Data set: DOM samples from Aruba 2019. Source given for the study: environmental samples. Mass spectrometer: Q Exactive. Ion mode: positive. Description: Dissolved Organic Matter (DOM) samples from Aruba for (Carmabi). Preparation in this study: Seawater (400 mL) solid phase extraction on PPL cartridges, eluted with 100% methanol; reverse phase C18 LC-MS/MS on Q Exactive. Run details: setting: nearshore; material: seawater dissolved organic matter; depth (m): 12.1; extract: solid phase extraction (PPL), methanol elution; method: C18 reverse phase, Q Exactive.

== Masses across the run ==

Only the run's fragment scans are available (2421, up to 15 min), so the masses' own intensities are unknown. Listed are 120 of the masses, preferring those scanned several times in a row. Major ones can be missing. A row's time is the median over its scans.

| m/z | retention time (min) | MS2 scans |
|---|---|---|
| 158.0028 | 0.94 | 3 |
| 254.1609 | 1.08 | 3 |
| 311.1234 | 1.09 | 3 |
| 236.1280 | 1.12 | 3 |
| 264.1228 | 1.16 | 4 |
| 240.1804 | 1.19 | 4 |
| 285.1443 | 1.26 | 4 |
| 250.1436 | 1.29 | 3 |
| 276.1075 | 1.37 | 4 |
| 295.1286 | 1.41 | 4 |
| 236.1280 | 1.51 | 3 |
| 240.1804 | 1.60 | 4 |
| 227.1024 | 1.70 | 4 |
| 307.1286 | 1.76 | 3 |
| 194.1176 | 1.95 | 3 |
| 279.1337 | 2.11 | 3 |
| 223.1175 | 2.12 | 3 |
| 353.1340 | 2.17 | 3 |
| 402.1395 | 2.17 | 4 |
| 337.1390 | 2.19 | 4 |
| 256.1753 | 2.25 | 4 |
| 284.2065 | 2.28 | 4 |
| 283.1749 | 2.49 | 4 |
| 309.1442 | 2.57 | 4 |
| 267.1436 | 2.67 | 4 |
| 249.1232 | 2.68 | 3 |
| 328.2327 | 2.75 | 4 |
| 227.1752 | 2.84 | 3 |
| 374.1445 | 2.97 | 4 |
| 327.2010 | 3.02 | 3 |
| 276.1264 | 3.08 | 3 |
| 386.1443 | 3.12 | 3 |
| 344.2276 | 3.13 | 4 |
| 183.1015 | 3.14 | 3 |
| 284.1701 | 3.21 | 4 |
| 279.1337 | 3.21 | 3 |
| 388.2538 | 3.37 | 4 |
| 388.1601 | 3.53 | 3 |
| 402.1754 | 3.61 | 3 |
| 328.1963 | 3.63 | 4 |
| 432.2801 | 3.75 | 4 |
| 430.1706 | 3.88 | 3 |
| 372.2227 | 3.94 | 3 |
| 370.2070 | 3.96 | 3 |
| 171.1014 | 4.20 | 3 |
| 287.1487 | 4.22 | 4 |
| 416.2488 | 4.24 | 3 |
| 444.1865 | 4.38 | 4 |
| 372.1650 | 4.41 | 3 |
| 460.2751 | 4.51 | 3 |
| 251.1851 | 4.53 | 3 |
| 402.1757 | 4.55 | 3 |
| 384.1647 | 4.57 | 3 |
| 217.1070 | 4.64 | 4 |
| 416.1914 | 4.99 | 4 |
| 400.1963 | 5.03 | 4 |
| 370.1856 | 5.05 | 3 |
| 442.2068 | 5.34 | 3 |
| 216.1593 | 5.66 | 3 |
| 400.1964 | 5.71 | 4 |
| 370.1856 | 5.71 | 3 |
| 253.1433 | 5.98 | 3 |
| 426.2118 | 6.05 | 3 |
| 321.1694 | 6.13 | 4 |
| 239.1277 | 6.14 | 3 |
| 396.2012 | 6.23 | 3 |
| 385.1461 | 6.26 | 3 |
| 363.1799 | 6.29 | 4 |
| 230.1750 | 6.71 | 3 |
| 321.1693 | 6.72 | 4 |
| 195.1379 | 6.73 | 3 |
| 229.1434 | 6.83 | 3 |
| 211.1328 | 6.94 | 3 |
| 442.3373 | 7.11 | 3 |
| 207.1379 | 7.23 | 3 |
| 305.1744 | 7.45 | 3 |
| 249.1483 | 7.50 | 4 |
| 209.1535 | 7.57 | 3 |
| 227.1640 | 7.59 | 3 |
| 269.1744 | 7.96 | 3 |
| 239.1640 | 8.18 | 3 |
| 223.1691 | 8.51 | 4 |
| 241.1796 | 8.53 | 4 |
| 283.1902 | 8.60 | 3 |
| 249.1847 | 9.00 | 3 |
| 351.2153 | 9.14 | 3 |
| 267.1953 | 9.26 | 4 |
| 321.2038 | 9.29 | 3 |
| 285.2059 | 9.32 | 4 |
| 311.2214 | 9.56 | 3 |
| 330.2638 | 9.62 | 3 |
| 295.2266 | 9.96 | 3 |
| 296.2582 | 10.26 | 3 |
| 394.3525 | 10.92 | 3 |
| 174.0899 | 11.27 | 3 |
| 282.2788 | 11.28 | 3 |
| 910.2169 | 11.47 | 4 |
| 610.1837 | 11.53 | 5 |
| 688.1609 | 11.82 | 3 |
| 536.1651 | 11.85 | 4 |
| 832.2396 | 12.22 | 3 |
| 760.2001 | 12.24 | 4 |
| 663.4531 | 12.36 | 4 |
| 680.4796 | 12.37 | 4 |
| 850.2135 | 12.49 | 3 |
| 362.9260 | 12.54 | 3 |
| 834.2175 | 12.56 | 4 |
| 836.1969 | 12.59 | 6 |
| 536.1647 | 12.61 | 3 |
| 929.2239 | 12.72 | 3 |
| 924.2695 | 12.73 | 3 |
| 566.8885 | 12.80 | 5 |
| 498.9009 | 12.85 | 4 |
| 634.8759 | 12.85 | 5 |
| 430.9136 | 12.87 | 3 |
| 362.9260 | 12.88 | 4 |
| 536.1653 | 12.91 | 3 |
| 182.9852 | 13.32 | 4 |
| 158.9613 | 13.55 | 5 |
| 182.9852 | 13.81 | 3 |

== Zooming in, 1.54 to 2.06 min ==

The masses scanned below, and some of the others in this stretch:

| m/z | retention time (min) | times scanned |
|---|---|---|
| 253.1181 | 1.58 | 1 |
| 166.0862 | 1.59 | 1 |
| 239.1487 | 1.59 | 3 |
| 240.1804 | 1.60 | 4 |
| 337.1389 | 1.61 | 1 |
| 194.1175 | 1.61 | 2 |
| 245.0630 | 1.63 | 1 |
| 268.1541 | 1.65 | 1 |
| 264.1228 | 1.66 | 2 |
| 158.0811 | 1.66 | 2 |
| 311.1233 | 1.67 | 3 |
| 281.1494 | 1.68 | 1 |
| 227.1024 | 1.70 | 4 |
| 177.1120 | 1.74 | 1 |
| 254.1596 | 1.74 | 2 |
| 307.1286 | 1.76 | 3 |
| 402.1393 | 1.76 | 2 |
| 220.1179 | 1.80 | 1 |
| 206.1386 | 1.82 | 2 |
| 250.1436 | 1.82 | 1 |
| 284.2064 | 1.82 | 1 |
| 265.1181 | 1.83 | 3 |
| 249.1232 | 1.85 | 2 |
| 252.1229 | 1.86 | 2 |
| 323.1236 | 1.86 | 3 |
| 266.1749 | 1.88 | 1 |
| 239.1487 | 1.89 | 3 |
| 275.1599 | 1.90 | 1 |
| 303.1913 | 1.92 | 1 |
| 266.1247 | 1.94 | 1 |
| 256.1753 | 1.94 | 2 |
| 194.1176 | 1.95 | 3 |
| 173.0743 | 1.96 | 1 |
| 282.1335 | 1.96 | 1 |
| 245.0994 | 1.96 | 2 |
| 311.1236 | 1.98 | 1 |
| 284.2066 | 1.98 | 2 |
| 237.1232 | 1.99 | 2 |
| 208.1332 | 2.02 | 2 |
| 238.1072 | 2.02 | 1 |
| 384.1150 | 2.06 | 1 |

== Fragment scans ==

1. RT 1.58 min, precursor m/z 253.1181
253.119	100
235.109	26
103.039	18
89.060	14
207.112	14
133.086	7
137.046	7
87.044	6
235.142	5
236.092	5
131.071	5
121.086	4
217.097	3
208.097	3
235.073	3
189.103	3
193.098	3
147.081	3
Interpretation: C12H17N2O4+; most likely C12H16N2O4 as [M+H]+. No structure assigned.
Assigned peaks: m/z 87.044 C4H7O2+; m/z 89.060 C4H9O2+; m/z 103.039 C4H7O3+; m/z 121.086 C5H13O3+; m/z 131.071 C6H11O3+; m/z 133.086 C6H13O3+; m/z 147.081 C10H11O+; m/z 189.103 C11H13N2O+; m/z 193.098 C10H13N2O2+; m/z 207.112 C11H15N2O2+; m/z 208.097 C11H14NO3+; m/z 217.097 C12H13N2O2+; m/z 236.092 C12H14NO4+; m/z 253.119 precursor
Structure candidates for C12H16N2O4 [M+H]+, most likely first: 0.10 3-ethyl-2,5-pyrazinedipropanoic acid, CCc1nc(CCC(=O)O)cnc1CCC(=O)O; 0.90 not listed

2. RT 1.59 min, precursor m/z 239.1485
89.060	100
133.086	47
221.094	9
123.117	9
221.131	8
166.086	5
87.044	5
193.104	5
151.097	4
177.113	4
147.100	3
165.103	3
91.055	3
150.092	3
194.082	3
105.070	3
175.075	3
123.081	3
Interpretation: [M+H]+ of C10H22O6; a weak lead is pentaethylene glycol, OCCOCCOCCOCCOCCO or something close to it. Likely class: Organooxygen compounds.
Assigned peaks: m/z 87.044 C4H7O2+; m/z 89.060 C4H9O2+; m/z 123.117 C9H15+; m/z 133.086 C6H13O3+; m/z 151.097 C6H15O4+
Structure candidates for C10H22O6 [M+H]+, most likely first: 0.43 pentaethylene glycol, OCCOCCOCCOCCOCCO; 0.57 not listed

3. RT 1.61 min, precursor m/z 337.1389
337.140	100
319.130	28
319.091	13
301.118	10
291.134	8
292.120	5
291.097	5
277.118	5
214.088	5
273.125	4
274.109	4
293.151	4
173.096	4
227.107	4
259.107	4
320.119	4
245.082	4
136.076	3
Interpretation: Ion formula probably C16H21N2O6+.
Assigned peaks: m/z 136.076 C8H10NO+; m/z 173.096 C12H13O+; m/z 227.107 C15H15O2+; m/z 273.125 C15H17N2O3+; m/z 274.109 C15H16NO4+; m/z 277.118 C14H17N2O4+; m/z 291.134 C15H19N2O4+; m/z 301.118 C16H17N2O4+; m/z 319.130 C16H19N2O5+; m/z 337.140 precursor

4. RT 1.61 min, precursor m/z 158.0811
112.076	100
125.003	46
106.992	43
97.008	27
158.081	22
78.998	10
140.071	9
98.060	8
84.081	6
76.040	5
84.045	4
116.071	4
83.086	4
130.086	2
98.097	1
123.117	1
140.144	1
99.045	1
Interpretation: C7H12NO3+; most likely C7H11NO3 as [M+H]+. No structure assigned. Much of the strong signal is not assigned to this ion.

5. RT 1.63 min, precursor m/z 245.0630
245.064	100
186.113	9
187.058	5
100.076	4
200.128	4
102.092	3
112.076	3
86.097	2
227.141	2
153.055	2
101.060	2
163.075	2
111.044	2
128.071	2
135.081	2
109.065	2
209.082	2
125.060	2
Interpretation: Unassigned.

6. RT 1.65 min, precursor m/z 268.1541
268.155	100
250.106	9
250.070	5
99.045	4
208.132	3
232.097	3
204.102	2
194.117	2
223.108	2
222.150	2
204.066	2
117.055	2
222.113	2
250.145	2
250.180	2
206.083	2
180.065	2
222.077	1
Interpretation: Ion formula C14H22NO4+; adduct and structure open. This scan alone may not settle the call.

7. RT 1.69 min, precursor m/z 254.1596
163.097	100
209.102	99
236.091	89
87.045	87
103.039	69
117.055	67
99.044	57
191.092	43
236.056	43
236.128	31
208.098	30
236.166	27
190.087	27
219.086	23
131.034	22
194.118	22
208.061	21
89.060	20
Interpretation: C10H24NO6+; most likely C10H20O6 as [M+NH4]+. No structure assigned.
Assigned peaks: m/z 87.045 C4H7O2+; m/z 89.060 C4H9O2+; m/z 99.044 C5H7O2+; m/z 103.039 C4H7O3+; m/z 117.055 C5H9O3+; m/z 131.034 C5H7O4+; m/z 163.097 C7H15O4+; m/z 191.092 C8H15O5+; m/z 209.102 C8H17O6+

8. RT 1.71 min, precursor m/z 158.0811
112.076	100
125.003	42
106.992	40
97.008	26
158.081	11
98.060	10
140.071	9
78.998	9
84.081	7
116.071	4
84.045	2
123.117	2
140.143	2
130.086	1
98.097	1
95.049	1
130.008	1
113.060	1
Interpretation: C7H12NO3+; most likely C7H11NO3 as [M+H]+. No structure assigned.
Assigned peaks: m/z 84.081 C5H10N+; m/z 98.060 C5H8NO+; m/z 112.076 C6H10NO+; m/z 140.071 C7H10NO2+; m/z 158.081 precursor

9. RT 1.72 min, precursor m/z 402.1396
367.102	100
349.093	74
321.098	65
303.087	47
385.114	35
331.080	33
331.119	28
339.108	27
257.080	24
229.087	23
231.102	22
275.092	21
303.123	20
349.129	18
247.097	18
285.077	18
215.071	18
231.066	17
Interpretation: C17H24NO10+; most likely C17H20O10 as [M+NH4]+. No structure assigned.
Assigned peaks: m/z 215.071 C13H11O3+; m/z 229.087 C14H13O3+; m/z 231.102 C14H15O3+; m/z 247.097 C14H15O4+; m/z 257.080 C15H13O4+; m/z 275.092 C15H15O5+; m/z 285.077 C16H13O5+; m/z 303.087 C16H15O6+; m/z 321.098 C16H17O7+; m/z 339.108 C16H19O8+; m/z 349.093 C17H17O8+; m/z 385.114 C17H21O10+

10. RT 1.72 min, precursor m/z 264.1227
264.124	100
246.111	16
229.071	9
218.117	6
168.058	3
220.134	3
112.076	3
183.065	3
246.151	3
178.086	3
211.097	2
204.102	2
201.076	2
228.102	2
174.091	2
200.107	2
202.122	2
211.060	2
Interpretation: Ion formula C14H18NO4+; adduct and structure open.

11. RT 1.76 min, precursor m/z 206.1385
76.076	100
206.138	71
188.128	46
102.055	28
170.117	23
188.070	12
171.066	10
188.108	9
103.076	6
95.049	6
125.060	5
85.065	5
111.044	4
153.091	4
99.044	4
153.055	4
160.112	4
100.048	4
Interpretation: [M+H]+ of C9H19NO4, probably Dexpanthenol, CC(C)(CO)C(O)C(=O)NCCCO. Likely class: Fatty Acyls.
Assigned peaks: m/z 76.076 C3H10NO+; m/z 85.065 C5H9O+; m/z 95.049 C6H7O+; m/z 99.044 C5H7O2+; m/z 102.055 C4H8NO2+ from *C(=O)NCCCO; m/z 103.076 C5H11O2+ from *C(O)C(C)(C)CO; m/z 111.044 C6H7O2+; m/z 125.060 C7H9O2+; m/z 153.091 C9H13O2+; m/z 170.117 C9H16NO2+; m/z 188.128 C9H18NO3+; m/z 206.138 precursor
Structure candidates for C9H19NO4 [M+H]+, most likely first: 0.81 Dexpanthenol, CC(C)(CO)C(O)C(=O)NCCCO; 0.19 not listed

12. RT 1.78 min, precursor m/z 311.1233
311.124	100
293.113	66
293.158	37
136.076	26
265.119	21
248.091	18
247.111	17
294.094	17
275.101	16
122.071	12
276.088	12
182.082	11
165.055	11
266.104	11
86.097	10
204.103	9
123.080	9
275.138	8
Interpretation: C14H19N2O6+; most likely C14H18N2O6 as [M+H]+. No structure assigned.
Assigned peaks: m/z 86.097 C5H12N+; m/z 123.080 C8H11O+; m/z 136.076 C8H10NO+; m/z 165.055 C9H9O3+; m/z 182.082 C9H12NO3+; m/z 204.103 C12H14NO2+; m/z 265.119 C13H17N2O4+; m/z 266.104 C13H16NO5+; m/z 293.113 C14H17N2O5+; m/z 311.124 precursor

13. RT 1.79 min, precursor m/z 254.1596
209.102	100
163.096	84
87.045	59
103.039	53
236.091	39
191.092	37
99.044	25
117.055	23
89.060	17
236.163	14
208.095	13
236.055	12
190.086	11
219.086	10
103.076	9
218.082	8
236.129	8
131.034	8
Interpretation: C10H24NO6+; most likely C10H20O6 as [M+NH4]+. No structure assigned.
Assigned peaks: m/z 87.045 C4H7O2+; m/z 89.060 C4H9O2+; m/z 99.044 C5H7O2+; m/z 103.039 C4H7O3+; m/z 103.076 C5H11O2+; m/z 117.055 C5H9O3+; m/z 131.034 C5H7O4+; m/z 163.096 C7H15O4+; m/z 191.092 C8H15O5+; m/z 209.102 C8H17O6+

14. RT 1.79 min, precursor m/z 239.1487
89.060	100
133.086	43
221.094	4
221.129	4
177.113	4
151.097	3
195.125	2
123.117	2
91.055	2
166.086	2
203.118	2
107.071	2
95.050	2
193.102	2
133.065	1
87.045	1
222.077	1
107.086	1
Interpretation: [M+H]+ of C10H22O6, probably pentaethylene glycol, OCCOCCOCCOCCOCCO. Likely class: Organooxygen compounds.
Assigned peaks: m/z 89.060 C4H9O2+ from *CCOCCO; m/z 133.086 C6H13O3+ from *CCOCCOCCO
Structure candidates for C10H22O6 [M+H]+, most likely first: 0.82 pentaethylene glycol, OCCOCCOCCOCCOCCO; 0.18 not listed

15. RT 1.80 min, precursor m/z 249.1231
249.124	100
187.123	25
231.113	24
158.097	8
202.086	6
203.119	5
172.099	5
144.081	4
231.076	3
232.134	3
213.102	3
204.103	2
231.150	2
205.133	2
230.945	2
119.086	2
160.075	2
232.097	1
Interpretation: C13H17N2O3+; most likely C13H16N2O3 as [M+H]+. No structure assigned.
Assigned peaks: m/z 119.086 C9H11+; m/z 144.081 C10H10N+; m/z 158.097 C11H12N+; m/z 160.075 C10H10NO+; m/z 172.099 C11H12N2+•; m/z 187.123 C12H15N2+; m/z 202.086 C12H12NO2+; m/z 203.119 C12H15N2O+; m/z 204.103 C12H14NO2+; m/z 205.133 C12H17N2O+; m/z 213.102 C13H13N2O+; m/z 231.113 C13H15N2O2+; m/z 232.097 C13H14NO3+; m/z 249.124 precursor

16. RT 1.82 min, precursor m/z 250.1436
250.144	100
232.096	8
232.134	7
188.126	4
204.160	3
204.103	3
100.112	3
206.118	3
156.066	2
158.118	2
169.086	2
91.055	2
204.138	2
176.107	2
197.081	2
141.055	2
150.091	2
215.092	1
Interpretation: Ion formula C14H20NO3+; adduct and structure open.
Assigned peaks: m/z 91.055 C7H7+; m/z 100.112 C6H14N+; m/z 141.055 C7H9O3+; m/z 150.091 C9H12NO+; m/z 156.066 C7H10NO3+; m/z 158.118 C8H16NO2+; m/z 169.086 C9H13O3+; m/z 176.107 C11H14NO+; m/z 204.103 C12H14NO2+; m/z 204.138 C13H18NO+; m/z 206.118 C12H16NO2+; m/z 232.134 C14H18NO2+; m/z 250.144 precursor

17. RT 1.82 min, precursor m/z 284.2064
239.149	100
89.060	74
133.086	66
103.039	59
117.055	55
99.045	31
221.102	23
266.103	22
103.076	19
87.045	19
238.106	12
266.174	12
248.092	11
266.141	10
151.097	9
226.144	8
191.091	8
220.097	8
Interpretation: C12H30NO6+; most likely C12H26O6 as [M+NH4]+. No structure assigned.
Assigned peaks: m/z 87.045 C4H7O2+; m/z 89.060 C4H9O2+; m/z 99.045 C5H7O2+; m/z 103.039 C4H7O3+; m/z 103.076 C5H11O2+; m/z 117.055 C5H9O3+; m/z 133.086 C6H13O3+; m/z 151.097 C6H15O4+; m/z 239.149 C10H23O6+

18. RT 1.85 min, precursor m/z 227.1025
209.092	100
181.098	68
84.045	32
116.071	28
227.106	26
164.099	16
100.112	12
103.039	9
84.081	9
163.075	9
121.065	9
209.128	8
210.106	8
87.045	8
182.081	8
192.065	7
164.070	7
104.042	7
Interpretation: C10H15N2O4+; most likely C10H14N2O4 as [M+H]+. No structure assigned. Likely class: Carboxylic acids and derivatives.
Assigned peaks: m/z 84.045 C4H6NO+; m/z 84.081 C5H10N+; m/z 87.045 C4H7O2+; m/z 103.039 C4H7O3+; m/z 116.071 C5H10NO2+; m/z 121.065 C8H9O+; m/z 164.070 C9H10NO2+; m/z 181.098 C9H13N2O2+; m/z 182.081 C9H12NO3+; m/z 192.065 C10H10NO3+; m/z 209.092 C10H13N2O3+

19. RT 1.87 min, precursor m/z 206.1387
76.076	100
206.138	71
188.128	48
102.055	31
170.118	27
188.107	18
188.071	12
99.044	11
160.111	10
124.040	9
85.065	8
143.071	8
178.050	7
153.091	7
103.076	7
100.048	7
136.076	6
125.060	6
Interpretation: [M+H]+ of C9H19NO4; a weak lead is Dexpanthenol, CC(C)(CO)C(O)C(=O)NCCCO or something close to it.
Assigned peaks: m/z 76.076 C3H10NO+; m/z 85.065 C5H9O+; m/z 99.044 C5H7O2+; m/z 102.055 C4H8NO2+; m/z 103.076 C5H11O2+; m/z 125.060 C7H9O2+; m/z 136.076 C8H10NO+; m/z 143.071 C7H11O3+; m/z 153.091 C9H13O2+; m/z 170.118 C9H16NO2+; m/z 188.128 C9H18NO3+; m/z 206.138 precursor
Structure candidates for C9H19NO4 [M+H]+, most likely first: 0.12 Dexpanthenol, CC(C)(CO)C(O)C(=O)NCCCO; 0.88 not listed

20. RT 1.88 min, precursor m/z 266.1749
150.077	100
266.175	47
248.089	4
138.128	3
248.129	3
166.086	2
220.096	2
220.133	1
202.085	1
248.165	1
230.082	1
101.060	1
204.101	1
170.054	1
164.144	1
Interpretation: Ion formula probably C15H24NO3+. Much of the strong signal is not assigned to this ion.

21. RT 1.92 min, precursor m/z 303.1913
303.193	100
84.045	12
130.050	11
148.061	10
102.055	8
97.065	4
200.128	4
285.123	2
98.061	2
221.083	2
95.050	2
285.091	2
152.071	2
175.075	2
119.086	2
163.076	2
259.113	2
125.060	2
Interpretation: Ion formula probably C14H27N2O5+.
Assigned peaks: m/z 84.045 C4H6NO+; m/z 95.050 C6H7O+; m/z 97.065 C6H9O+; m/z 98.061 C5H8NO+; m/z 102.055 C4H8NO2+; m/z 119.086 C9H11+; m/z 125.060 C7H9O2+; m/z 130.050 C5H8NO3+; m/z 148.061 C5H10NO4+; m/z 152.071 C8H10NO2+; m/z 163.076 C10H11O2+; m/z 175.075 C11H11O2+; m/z 200.128 C10H18NO3+; m/z 303.193 precursor
Structure candidates, most likely first: 0.11 C[N+](C)(C)CCCCCC(=O)NC(CCC(=O)O)C(=O)O as [M]+ (in silico); 0.05 2-(octylcarbamoylamino)pentanedioic acid, CCCCCCCCNC(=O)NC(CCC(=O)O)C(=O)O as [M+H]+; 0.84 not listed

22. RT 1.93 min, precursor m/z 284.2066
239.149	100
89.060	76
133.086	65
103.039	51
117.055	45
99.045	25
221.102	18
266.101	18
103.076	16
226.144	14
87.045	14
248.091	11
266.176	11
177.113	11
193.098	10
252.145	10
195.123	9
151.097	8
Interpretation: C12H30NO6+; most likely C12H26O6 as [M+NH4]+. No structure assigned.
Assigned peaks: m/z 87.045 C4H7O2+; m/z 89.060 C4H9O2+; m/z 99.045 C5H7O2+; m/z 103.039 C4H7O3+; m/z 103.076 C5H11O2+; m/z 117.055 C5H9O3+; m/z 133.086 C6H13O3+; m/z 151.097 C6H15O4+; m/z 195.123 C8H19O5+; m/z 239.149 C10H23O6+

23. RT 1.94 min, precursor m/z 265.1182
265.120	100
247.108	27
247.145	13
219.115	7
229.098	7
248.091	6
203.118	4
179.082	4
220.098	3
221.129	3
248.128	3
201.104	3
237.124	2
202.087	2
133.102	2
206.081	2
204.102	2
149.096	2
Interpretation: Ion formula probably C13H17N2O4+.
Assigned peaks: m/z 133.102 C10H13+; m/z 149.096 C10H13O+; m/z 179.082 C9H11N2O2+; m/z 202.087 C12H12NO2+; m/z 203.118 C12H15N2O+; m/z 204.102 C12H14NO2+; m/z 206.081 C11H12NO3+; m/z 220.098 C12H14NO3+; m/z 221.129 C12H17N2O2+; m/z 229.098 C13H13N2O2+; m/z 237.124 C12H17N2O3+; m/z 247.108 C13H15N2O3+; m/z 248.091 C13H14NO4+; m/z 265.120 precursor

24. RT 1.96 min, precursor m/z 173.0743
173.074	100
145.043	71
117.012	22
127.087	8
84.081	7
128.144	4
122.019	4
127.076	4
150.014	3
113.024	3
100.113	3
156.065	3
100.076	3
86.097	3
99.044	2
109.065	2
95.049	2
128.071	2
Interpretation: C7H13N2OS+; most likely C7H12N2OS as [M+H]+. No structure assigned.
Assigned peaks: m/z 84.081 C5H10N+; m/z 117.012 C3H5N2OS+; m/z 127.087 C6H11N2O+; m/z 145.043 C5H9N2OS+; m/z 173.074 precursor

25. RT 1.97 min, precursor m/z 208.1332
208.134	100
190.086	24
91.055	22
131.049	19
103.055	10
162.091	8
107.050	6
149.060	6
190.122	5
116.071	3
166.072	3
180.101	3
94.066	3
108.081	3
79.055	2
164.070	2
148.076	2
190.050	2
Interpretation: Ion formula C12H18NO2+; adduct and structure open.
Assigned peaks: m/z 79.055 C6H7+; m/z 91.055 C7H7+; m/z 94.066 C6H8N+; m/z 103.055 C8H7+; m/z 107.050 C7H7O+; m/z 108.081 C7H10N+; m/z 116.071 C5H10NO2+; m/z 131.049 C9H7O+; m/z 148.076 C9H10NO+; m/z 149.060 C9H9O2+; m/z 162.091 C10H12NO+; m/z 164.070 C9H10NO2+; m/z 208.134 precursor

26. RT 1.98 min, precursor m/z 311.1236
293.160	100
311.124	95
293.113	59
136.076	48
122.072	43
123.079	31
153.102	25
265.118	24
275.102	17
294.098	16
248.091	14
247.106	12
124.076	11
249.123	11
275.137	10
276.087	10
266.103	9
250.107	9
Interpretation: C14H19N2O6+; most likely C14H18N2O6 as [M+H]+. No structure assigned.
Assigned peaks: m/z 136.076 C8H10NO+; m/z 153.102 C8H13N2O+; m/z 248.091 C13H14NO4+; m/z 249.123 C13H17N2O3+; m/z 250.107 C13H16NO4+; m/z 265.118 C13H17N2O4+; m/z 266.103 C13H16NO5+; m/z 276.087 C14H14NO5+; m/z 293.113 C14H17N2O5+; m/z 294.098 C14H16NO6+; m/z 311.124 precursor

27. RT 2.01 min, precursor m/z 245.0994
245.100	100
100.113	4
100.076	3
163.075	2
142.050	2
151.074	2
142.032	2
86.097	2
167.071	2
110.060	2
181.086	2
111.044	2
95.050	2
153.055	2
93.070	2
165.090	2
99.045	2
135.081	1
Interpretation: Small ions: 135.081 C9H11O+, 110.060 C6H8NO+, 100.076 C5H10NO+, 95.050 C6H7O+, 93.070 C7H9+.

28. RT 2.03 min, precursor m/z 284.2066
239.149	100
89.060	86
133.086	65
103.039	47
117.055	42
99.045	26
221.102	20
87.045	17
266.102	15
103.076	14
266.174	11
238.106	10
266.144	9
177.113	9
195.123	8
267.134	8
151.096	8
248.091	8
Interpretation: C12H30NO6+; most likely C12H26O6 as [M+NH4]+. No structure assigned.
Assigned peaks: m/z 87.045 C4H7O2+; m/z 89.060 C4H9O2+; m/z 99.045 C5H7O2+; m/z 103.039 C4H7O3+; m/z 103.076 C5H11O2+; m/z 117.055 C5H9O3+; m/z 133.086 C6H13O3+; m/z 151.096 C6H15O4+; m/z 195.123 C8H19O5+; m/z 239.149 C10H23O6+

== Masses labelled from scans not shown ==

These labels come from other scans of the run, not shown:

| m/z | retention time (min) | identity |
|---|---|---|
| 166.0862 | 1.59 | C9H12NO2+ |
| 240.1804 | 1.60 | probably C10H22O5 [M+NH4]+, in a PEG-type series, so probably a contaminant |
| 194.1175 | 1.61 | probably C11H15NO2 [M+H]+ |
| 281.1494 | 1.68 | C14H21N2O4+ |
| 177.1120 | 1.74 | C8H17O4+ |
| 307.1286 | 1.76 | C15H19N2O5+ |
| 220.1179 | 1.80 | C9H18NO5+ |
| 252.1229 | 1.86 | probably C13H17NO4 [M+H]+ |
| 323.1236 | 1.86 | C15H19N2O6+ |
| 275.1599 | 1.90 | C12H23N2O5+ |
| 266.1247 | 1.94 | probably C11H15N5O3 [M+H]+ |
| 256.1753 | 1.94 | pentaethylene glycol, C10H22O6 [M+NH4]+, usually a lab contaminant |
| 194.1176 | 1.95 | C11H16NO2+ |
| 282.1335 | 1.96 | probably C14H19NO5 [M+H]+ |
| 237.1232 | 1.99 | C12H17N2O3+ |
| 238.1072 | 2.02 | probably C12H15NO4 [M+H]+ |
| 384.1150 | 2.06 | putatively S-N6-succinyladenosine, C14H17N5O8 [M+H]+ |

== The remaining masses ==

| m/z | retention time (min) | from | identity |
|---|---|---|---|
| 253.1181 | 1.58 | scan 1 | probably C12H16N2O4 [M+H]+ |
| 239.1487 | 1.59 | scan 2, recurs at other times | tentatively pentaethylene glycol or an isomer, C10H22O6 [M+H]+, usually a lab contaminant (perhaps background, or a peak's tail) |
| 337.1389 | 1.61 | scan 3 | tentatively C16H21N2O6+ |
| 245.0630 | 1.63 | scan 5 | unknown |
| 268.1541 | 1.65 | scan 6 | probably C14H22NO4+ |
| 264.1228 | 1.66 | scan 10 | probably C14H18NO4+ |
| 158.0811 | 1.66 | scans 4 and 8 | probably C7H11NO3 [M+H]+ (the spectrum may be mixed) |
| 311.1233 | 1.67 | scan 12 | probably C14H18N2O6 [M+H]+ |
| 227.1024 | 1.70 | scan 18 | probably C10H14N2O4 [M+H]+ |
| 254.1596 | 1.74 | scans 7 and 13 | probably C10H20O6 [M+NH4]+ |
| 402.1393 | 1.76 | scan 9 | probably C17H20O10 [M+NH4]+ |
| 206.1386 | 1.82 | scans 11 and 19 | likely Dexpanthenol, C9H19NO4 [M+H]+ |
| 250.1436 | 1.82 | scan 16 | C14H20NO3+ |
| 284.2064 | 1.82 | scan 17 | probably C12H26O6 [M+NH4]+, in a PEG-type series, so probably a contaminant |
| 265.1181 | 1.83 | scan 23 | tentatively C13H17N2O4+ |
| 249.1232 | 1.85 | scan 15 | probably C13H16N2O3 [M+H]+ |
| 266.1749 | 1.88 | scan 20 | tentatively C15H24NO3+ (the spectrum may be mixed) |
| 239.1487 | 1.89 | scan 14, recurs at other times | likely pentaethylene glycol, C10H22O6 [M+H]+, usually a lab contaminant (perhaps background, or a peak's tail) |
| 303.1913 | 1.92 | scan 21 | tentatively C14H27N2O5+ |
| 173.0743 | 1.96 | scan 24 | probably C7H12N2OS [M+H]+ |
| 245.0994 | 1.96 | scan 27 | unknown |
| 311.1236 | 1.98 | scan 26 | probably C14H18N2O6 [M+H]+ |
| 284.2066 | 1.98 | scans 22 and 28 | probably C12H26O6 [M+NH4]+, in a PEG-type series, so probably a contaminant |
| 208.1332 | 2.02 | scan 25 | C12H18NO2+ |